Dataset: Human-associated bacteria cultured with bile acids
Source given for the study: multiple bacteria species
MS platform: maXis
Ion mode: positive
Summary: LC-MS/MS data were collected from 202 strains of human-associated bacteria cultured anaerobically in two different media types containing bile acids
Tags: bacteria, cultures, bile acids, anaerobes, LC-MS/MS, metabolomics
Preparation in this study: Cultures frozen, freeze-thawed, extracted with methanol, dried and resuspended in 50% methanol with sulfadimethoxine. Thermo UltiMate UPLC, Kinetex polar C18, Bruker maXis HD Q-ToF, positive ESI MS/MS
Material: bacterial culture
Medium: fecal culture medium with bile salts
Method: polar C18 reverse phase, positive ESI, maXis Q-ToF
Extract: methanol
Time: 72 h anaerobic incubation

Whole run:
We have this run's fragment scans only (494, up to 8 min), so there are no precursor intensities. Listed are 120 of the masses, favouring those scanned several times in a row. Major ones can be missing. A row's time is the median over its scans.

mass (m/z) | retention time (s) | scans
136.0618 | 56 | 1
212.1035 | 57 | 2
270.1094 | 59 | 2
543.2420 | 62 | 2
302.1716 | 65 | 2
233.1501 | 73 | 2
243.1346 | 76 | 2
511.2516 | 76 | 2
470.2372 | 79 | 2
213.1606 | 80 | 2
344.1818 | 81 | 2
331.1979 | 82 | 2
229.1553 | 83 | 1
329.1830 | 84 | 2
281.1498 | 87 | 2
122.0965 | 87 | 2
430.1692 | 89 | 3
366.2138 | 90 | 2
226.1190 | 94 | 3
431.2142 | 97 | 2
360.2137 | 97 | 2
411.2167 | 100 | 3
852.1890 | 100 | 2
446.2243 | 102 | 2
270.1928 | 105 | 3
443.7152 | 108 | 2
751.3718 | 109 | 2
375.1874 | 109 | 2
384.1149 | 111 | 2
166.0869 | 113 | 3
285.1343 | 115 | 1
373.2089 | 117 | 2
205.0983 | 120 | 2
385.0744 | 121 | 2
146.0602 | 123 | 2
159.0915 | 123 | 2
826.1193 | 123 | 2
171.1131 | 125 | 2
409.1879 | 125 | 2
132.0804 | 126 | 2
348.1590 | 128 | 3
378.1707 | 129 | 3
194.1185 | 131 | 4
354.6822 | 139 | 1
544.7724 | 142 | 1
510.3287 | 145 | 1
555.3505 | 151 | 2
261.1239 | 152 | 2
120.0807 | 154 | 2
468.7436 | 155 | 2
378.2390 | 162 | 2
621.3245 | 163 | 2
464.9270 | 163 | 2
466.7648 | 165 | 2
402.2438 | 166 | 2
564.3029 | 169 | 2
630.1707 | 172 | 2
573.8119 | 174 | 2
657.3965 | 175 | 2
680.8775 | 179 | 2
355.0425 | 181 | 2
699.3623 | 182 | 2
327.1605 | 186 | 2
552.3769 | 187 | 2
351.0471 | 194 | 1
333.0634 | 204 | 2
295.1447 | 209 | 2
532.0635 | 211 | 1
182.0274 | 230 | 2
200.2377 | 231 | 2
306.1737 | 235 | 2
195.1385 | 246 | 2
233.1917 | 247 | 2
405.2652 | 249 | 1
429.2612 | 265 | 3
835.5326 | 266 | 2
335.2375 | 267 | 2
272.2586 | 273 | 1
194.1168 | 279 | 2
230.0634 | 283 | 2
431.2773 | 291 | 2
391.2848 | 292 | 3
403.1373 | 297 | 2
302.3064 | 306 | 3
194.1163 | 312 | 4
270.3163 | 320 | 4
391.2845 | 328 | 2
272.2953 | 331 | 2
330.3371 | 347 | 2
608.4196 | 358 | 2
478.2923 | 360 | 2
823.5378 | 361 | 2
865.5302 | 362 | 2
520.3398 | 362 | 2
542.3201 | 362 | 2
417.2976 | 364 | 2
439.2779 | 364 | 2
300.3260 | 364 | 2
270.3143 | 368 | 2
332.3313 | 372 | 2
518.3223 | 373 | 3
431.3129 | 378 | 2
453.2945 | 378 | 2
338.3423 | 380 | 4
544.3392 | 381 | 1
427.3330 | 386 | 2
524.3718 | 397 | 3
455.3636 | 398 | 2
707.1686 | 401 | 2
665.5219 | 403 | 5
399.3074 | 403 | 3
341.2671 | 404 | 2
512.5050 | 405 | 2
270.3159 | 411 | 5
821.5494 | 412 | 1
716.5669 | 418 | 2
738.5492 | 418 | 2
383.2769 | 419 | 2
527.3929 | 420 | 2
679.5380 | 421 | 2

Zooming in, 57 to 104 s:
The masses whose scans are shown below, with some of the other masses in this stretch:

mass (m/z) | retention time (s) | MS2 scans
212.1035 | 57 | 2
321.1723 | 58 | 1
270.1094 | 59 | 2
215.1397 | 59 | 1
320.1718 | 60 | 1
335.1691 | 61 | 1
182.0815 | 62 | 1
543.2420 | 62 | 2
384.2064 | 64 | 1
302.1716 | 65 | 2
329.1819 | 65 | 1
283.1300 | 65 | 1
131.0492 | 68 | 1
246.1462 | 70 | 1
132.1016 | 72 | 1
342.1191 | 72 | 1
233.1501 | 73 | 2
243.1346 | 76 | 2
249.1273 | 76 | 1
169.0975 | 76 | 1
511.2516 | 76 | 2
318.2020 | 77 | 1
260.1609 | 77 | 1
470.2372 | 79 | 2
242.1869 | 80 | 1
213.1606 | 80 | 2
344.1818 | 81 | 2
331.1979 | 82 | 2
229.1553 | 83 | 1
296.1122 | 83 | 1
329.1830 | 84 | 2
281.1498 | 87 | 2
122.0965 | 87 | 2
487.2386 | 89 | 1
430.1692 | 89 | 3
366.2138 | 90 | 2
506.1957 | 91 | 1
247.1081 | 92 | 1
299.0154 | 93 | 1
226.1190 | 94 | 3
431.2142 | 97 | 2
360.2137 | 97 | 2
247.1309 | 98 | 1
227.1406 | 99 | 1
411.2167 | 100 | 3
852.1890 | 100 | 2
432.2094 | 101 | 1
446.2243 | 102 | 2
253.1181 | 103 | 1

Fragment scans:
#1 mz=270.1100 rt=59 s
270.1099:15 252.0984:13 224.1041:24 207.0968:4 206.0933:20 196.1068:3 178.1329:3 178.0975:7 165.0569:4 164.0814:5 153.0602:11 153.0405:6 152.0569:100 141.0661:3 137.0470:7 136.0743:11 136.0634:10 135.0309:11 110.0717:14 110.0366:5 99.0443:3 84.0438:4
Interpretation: Precursor loses H2O to 252.0984, CH2O2 to 224.1041, CH2O2 + H2O to 206.0933. No formula scored well. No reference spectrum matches.

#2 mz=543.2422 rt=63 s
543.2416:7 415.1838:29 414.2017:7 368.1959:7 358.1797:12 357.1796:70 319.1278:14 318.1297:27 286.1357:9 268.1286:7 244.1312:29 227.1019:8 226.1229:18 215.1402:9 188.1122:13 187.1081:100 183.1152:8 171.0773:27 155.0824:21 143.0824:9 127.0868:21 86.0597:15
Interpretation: Ion C22H35N6O10+, likely [M+H]+ of C22H34N6O10; structure open. A better scan would help confirm this.
Peak assignments:
  86.0597 C4H8NO+
  127.0868 C6H11N2O+
  187.1081 C8H15N2O3+
  226.1229 C15H16NO+
  227.1019 C10H15N2O4+
  268.1286 C12H18N3O4+
  286.1357 C7H20N5O7+
  318.1297 C12H20N3O7+
  319.1278 C16H19N2O5+
  357.1796 C20H25N2O4+
  368.1959 C21H26N3O3+
  543.2416 C22H35N6O10+ (precursor)

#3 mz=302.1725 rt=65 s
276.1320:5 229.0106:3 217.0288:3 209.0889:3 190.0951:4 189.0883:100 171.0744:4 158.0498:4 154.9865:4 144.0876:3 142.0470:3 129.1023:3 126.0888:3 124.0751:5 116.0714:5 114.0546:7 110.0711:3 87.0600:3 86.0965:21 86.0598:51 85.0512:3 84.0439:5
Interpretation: The ion is C13H24N3O5+. A better scan would help confirm this.

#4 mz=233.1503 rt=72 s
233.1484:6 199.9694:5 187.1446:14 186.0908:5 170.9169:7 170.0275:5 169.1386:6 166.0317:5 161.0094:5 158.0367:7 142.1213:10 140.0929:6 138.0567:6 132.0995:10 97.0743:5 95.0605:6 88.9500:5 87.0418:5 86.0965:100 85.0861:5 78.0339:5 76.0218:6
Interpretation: Ion C10H21N2O4+, likely [M+H]+ of C10H20N2O4; structure open. Likely class: Carboxylic acids and derivatives.
Peak assignments:
  78.0339 C5H4N+
  86.0965 C5H12N+
  95.0605 C5H7N2+
  187.1446 C9H19N2O2+
  233.1484 C10H21N2O4+ (precursor)

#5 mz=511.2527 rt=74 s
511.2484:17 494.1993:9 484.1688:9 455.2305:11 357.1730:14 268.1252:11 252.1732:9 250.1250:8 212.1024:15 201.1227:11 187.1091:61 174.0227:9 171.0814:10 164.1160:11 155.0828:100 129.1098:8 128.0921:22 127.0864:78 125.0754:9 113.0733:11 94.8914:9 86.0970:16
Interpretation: The ion is C22H35N6O8+. A better scan would help confirm this.
Peak assignments:
  86.0970 C5H12N+
  127.0864 C6H11N2O+
  187.1091 C11H13N3+•
  201.1227 C9H17N2O3+
  212.1024 C9H14N3O3+
  252.1732 C18H22N+
  268.1252 C7H18N5O6+
  357.1730 C10H25N6O8+
  511.2484 C22H35N6O8+ (precursor)

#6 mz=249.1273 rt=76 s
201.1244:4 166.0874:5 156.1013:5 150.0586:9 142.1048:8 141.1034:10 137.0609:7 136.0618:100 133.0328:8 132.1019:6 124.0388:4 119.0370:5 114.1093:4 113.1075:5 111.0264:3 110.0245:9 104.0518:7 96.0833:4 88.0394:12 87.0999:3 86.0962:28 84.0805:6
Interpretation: The ion is C10H21N2O3S+. A better scan would help confirm this.

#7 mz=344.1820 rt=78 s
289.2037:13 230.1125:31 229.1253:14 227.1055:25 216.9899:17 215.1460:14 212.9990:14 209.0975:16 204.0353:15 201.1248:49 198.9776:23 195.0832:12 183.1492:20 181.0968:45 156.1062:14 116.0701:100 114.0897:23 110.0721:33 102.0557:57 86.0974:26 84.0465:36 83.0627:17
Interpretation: Ion C15H26N3O6+, likely [M+H]+ of C15H25N3O6; structure open.
Candidates for C15H25N3O6 [M+H]+, with the chance of each:
  Glu-Val-Pro, CC(C)C(NC(=O)C(N)CCC(=O)O)C(=O)N1CCCC1C(=O)O (0.07)
  Asp-Leu-Pro, CC(C)CC(NC(=O)C(N)CC(=O)O)C(=O)N1CCCC1C(=O)O (0.05)
  Asp-Ile-Pro, CCC(C)C(NC(=O)C(N)CC(=O)O)C(=O)N1CCCC1C(=O)O (0.04)
  Leu-Asp-Pro, CC(C)CC(N)C(=O)NC(CC(=O)O)C(=O)N1CCCC1C(=O)O (0.03)
  other (0.81)
Peak assignments:
  102.0557 C4H8NO2+
  116.0701 C5H10NO2+
  181.0968 C9H13N2O2+
  183.1492 C10H19N2O+
  201.1248 C12H15N3+•
  227.1055 C13H13N3O+•
  230.1125 C9H16N3O4+

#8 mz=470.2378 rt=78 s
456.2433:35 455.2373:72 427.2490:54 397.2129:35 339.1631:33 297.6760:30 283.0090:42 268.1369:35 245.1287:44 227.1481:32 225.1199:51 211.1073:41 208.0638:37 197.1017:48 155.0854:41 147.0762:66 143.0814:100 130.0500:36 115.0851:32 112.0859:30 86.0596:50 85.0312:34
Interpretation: Low-mass fragments fit 155.0854 C12H11+, 147.0762 C5H11N2O3+, 143.0814 C6H11N2O2+, 130.0500 C5H8NO3+, 112.0859 C5H10N3+, 86.0596 C4H8NO+. No formula scored well. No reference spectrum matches.

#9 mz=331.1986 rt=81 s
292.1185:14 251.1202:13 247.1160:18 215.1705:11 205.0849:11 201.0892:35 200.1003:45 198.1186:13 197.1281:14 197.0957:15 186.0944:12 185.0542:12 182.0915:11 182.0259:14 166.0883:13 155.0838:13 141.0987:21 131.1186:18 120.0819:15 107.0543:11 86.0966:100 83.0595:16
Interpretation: The ion is C14H27N4O5+. A better scan would help confirm this.

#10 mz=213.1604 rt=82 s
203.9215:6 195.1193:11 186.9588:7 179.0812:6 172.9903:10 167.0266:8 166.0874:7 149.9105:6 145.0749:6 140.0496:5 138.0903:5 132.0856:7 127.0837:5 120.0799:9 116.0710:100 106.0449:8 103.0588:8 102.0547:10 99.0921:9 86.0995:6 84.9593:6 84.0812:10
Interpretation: Ion formula probably C11H21N2O2+.
Peak assignments:
  84.0812 C5H10N+
  99.0921 C5H11N2+
  102.0547 C4H8NO2+
  116.0710 C5H10NO2+
  120.0799 C8H10N+
  138.0903 C8H12NO+

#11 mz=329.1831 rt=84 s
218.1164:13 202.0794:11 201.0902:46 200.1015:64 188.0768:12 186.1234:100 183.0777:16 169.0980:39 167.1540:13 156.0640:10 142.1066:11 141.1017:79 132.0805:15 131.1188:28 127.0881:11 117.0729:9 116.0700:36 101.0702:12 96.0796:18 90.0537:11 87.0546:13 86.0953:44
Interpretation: Ion C14H25N4O5+, likely [M+H]+ of C14H24N4O5; structure open. Likely class: Carboxylic acids and derivatives. A better scan would help confirm this.
Candidates for C14H24N4O5 [M+H]+, with the chance of each:
  Asn-Val-Pro, CC(C)C(NC(=O)C(N)CC(N)=O)C(=O)N1CCCC1C(=O)O (0.37)
  other (0.63)
Peak assignments:
  87.0546 C3H7N2O+
  101.0702 C4H9N2O+
  116.0700 C5H10NO2+
  132.0805 C9H10N+
  141.1017 C7H13N2O+
  156.0640 C5H8N4O2+•
  167.1540 C10H19N2+
  186.1234 C8H16N3O2+
  218.1164 C13H16NO2+

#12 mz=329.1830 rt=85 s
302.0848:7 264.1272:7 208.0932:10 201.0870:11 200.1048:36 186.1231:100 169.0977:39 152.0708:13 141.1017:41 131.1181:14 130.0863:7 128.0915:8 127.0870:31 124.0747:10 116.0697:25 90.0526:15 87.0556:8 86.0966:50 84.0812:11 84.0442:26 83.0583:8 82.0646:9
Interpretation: Tentatively Asn-Val-Pro, CC(C)C(NC(=O)C(N)CC(N)=O)C(=O)N1CCCC1C(=O)O or a related isomer (C14H24N4O5, [M+H]+). Likely class: Carboxylic acids and derivatives.
Candidates for C14H24N4O5 [M+H]+, with the chance of each:
  Asn-Val-Pro, CC(C)C(NC(=O)C(N)CC(N)=O)C(=O)N1CCCC1C(=O)O (0.41)
  other (0.59)
Peak assignments:
  82.0646 C5H8N+
  84.0442 C4H6NO+
  84.0812 C5H10N+
  86.0966 C5H12N+
  87.0556 C3H7N2O+
  116.0697 C5H10NO2+
  124.0747 C7H10NO+
  127.0870 C6H11N2O+
  130.0863 C6H12NO2+
  131.1181 C6H15N2O+
  141.1017 C7H13N2O+
  152.0708 C8H10NO2+
  169.0977 C8H13N2O2+
  186.1231 C8H16N3O2+
  201.0870 C8H13N2O4+
  208.0932 C6H14N3O5+

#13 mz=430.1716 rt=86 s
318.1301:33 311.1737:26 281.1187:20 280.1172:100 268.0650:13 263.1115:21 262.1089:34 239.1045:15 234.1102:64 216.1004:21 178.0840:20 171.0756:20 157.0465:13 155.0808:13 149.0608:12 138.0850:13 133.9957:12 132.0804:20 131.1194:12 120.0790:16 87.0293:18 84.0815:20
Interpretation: Ion C19H28NO10+, likely [M+H]+ of C19H27NO10; structure open. A better scan would help confirm this.
Peak assignments:
  84.0815 C5H10N+
  132.0804 C9H10N+
  216.1004 C13H14NO2+
  263.1115 C11H19O7+
  268.0650 C8H14NO9+
  280.1172 C14H18NO5+
  311.1737 C16H25NO5+•
  318.1301 C14H22O8+•

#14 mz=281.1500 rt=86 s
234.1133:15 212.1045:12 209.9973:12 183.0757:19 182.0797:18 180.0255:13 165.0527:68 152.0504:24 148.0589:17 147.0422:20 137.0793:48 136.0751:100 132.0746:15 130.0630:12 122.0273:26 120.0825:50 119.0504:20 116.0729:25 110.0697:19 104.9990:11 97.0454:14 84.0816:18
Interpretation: Ion C14H21N2O4+, likely [M+H]+ of C14H20N2O4; structure open. Some main peaks are unassigned, so the spectrum may be mixed.

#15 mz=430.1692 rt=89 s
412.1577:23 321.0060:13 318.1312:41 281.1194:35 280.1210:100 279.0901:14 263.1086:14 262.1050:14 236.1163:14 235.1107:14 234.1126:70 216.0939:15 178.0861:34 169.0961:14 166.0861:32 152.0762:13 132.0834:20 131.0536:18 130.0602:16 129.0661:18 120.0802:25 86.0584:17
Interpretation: The ion is C19H28NO10+. A better scan would help confirm this.

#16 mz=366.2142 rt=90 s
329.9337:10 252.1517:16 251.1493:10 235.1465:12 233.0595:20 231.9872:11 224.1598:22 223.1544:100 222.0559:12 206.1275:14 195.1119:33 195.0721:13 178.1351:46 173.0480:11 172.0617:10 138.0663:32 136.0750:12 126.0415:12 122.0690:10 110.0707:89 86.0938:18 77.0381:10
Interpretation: Ion formula probably C17H28N5O4+.
Candidates for C17H27N5O4 [M+H]+, with the chance of each:
  CCC(C)C(NC(=O)C(N)Cc1cnc[nH]1)C(=O)N1CCCC1C(=O)O (0.19)
  CCC(C)C(N)C(=O)NC(Cc1cnc[nH]1)C(=O)N1CCCC1C(=O)O (0.12)
  CC(C)CC(NC(=O)C(N)Cc1cnc[nH]1)C(=O)N1CCCC1C(=O)O (0.09)
  CC(C)CC(N)C(=O)NC(Cc1cnc[nH]1)C(=O)N1CCCC1C(=O)O (0.06)
  other (0.54)
Peak assignments:
  77.0381 C6H5+
  110.0707 C5H8N3+
  136.0750 C8H10NO+
  138.0663 C6H8N3O+
  172.0617 C8H6N5+
  178.1351 C12H18O+•
  195.1119 C10H15N2O2+
  206.1275 C11H16N3O+
  223.1544 C11H19N4O+
  251.1493 C12H19N4O2+

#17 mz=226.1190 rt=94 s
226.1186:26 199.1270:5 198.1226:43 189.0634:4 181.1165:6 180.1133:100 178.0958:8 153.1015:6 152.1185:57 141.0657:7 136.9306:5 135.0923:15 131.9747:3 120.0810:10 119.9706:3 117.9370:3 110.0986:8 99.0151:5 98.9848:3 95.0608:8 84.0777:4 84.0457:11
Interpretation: Ion C10H16N3O3+, likely [M+H]+ of C10H15N3O3; structure open. Likely class: Carboxylic acids and derivatives.
Peak assignments:
  95.0608 C5H7N2+
  120.0810 C8H10N+
  135.0923 C8H11N2+
  141.0657 C6H9N2O2+
  152.1185 C8H14N3+
  153.1015 C8H13N2O+
  180.1133 C9H14N3O+
  198.1226 C9H16N3O2+
  226.1186 C10H16N3O3+ (precursor)

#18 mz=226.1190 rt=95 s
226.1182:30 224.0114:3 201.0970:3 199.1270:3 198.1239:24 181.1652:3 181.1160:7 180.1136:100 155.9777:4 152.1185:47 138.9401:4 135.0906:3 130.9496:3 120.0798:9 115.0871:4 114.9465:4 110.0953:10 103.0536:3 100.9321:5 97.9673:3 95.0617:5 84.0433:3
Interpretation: Ion formula probably C10H16N3O3+. Likely class: Carboxylic acids and derivatives.
Peak assignments:
  110.0953 C7H12N+
  120.0798 C8H10N+
  152.1185 C8H14N3+
  180.1136 C9H14N3O+
  198.1239 C9H16N3O2+
  226.1182 C10H16N3O3+ (precursor)

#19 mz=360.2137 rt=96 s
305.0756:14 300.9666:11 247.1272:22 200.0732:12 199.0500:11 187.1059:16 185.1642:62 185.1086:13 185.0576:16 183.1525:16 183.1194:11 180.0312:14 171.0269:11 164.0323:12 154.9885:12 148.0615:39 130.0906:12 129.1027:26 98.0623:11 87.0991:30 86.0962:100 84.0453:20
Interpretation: Ion C16H30N3O6+, likely [M+H]+ of C16H29N3O6; structure open. A better scan would help confirm this.
Candidates for C16H29N3O6 [M+H]+, with the chance of each:
  Leu-Val-Glu, CC(C)CC(N)C(=O)NC(C(=O)NC(CCC(=O)O)C(=O)O)C(C)C (0.12)
  Ile-Val-Glu, CCC(C)C(N)C(=O)NC(C(=O)NC(CCC(=O)O)C(=O)O)C(C)C (0.08)
  Val-Ile-Glu, CCC(C)C(NC(=O)C(N)C(C)C)C(=O)NC(CCC(=O)O)C(=O)O (0.04)
  CCCC(NC(=O)C(N)CC(C)C)C(=O)NC(CCC(=O)O)C(=O)O (in silico) (0.03)
  other (0.73)
Peak assignments:
  86.0962 C5H12N+
  129.1027 C6H13N2O+
  171.0269 C5H5N3O4+•
  185.0576 C10H7N3O+•
  185.1642 C10H21N2O+
  247.1272 C10H19N2O5+

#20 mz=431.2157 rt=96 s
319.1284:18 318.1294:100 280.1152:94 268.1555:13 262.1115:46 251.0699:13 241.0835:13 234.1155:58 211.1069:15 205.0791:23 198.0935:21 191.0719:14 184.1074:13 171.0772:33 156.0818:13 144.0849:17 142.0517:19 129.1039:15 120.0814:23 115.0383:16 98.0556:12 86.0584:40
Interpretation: Low-mass fragments fit 120.0814 C8H10N+, 115.0383 C5H7O3+. No formula scored well. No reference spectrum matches.

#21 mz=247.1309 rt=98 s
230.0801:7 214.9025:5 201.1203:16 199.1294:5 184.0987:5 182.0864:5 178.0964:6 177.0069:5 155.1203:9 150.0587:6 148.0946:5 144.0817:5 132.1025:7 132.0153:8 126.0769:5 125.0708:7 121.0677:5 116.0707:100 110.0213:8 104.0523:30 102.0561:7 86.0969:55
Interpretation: Low-mass fragments fit 132.1025 C6H14NO2+, 116.0707 C5H10NO2+, 86.0969 C5H12N+. No formula scored well. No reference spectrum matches.

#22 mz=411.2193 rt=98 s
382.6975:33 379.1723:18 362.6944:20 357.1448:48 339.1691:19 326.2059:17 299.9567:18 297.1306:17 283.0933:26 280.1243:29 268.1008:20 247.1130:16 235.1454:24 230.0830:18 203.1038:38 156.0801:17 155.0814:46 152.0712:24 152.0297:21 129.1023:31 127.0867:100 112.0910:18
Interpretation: Low-mass fragments fit 156.0801 C11H10N+, 152.0712 C8H10NO2+, 129.1023 C6H13N2O+, 127.0867 C6H11N2O+. No formula scored well. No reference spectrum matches.

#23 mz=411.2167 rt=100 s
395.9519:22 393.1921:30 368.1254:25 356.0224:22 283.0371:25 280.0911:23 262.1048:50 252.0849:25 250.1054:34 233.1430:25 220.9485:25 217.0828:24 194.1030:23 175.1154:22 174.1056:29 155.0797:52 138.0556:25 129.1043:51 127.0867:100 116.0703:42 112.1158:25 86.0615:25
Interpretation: Low-mass fragments fit 138.0556 C7H8NO2+, 127.0867 C6H11N2O+, 116.0703 C5H10NO2+. No formula scored well. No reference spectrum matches.

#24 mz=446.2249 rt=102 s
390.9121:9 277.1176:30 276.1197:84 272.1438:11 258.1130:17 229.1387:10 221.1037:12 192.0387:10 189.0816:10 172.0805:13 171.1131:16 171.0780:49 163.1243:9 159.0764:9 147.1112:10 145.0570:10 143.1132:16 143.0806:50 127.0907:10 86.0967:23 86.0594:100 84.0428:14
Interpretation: Ion C18H32N5O8+, likely [M+H]+ of C18H31N5O8; structure open. A better scan would help confirm this.
Candidates for C18H31N5O8 [M+H]+, with the chance of each:
  CC(C)CC(NC(=O)CN)C(=O)N1CC(O)CC1C(=O)NCC(=O)NC(CO)C(=O)O (in silico) (0.07)
  CCC(C)C(NC(=O)CN)C(=O)N1CC(O)CC1C(=O)NCC(=O)NC(CO)C(=O)O (in silico) (0.03)
  other (0.90)
Peak assignments:
  86.0594 C4H8NO+
  86.0967 C5H12N+
  143.0806 C6H11N2O2+
  159.0764 C6H11N2O3+
  171.0780 C10H9N3+•
  171.1131 C8H15N2O2+
  221.1037 C10H13N4O2+
  258.1130 C15H16NO3+
  272.1438 C8H22N3O7+
  276.1197 C10H18N3O6+

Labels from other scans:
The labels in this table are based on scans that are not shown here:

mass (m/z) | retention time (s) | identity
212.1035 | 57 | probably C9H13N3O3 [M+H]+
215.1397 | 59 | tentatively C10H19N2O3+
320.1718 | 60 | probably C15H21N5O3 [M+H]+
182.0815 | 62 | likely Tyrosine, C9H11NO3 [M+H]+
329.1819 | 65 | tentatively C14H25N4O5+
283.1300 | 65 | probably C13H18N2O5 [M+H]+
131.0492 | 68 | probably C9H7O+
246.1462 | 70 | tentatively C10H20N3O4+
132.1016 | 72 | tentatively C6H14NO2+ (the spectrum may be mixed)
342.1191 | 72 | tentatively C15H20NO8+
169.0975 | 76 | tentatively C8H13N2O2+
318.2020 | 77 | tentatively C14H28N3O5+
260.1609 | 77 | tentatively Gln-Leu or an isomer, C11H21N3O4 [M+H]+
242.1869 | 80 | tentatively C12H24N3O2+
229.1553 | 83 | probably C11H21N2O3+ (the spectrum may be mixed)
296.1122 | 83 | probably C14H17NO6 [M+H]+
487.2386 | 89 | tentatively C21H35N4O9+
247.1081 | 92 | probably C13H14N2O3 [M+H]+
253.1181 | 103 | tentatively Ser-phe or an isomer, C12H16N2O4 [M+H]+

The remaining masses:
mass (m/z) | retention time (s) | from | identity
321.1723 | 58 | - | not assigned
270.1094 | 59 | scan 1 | not assigned
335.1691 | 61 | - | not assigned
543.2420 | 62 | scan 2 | probably C22H34N6O10 [M+H]+
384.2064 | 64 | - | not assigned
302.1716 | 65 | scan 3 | probably C13H24N3O5+
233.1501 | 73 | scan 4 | probably C10H20N2O4 [M+H]+
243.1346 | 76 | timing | probably [M+H-NH3]+ of the molecule that gives 260.1609 (tentatively Gln-Leu or an isomer)
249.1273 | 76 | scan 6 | probably C10H21N2O3S+
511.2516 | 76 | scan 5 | probably C22H35N6O8+
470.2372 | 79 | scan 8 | not assigned
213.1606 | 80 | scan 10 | tentatively C11H21N2O2+
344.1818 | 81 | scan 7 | probably C15H25N3O6 [M+H]+
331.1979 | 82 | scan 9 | probably C14H27N4O5+
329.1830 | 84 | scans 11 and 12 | tentatively Asn-Val-Pro or an isomer, C14H24N4O5 [M+H]+
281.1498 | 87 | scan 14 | probably C14H20N2O4 [M+H]+ (the spectrum may be mixed)
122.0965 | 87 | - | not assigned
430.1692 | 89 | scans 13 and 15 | probably C19H27NO10 [M+H]+
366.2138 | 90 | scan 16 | tentatively C17H28N5O4+
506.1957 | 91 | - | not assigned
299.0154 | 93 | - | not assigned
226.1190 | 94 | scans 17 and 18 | probably C10H15N3O3 [M+H]+
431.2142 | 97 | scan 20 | not assigned
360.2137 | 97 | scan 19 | probably C16H29N3O6 [M+H]+
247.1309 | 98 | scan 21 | not assigned
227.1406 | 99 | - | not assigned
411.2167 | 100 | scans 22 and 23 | not assigned
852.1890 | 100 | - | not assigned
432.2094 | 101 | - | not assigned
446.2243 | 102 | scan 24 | probably C18H31N5O8 [M+H]+

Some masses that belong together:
- At 77 s, 2 masses probably come from one molecule, tentatively Gln-Leu or an isomer (C11H21N3O4): 260.1609 [M+H]+ and 243.1346 [M+H-NH3]+.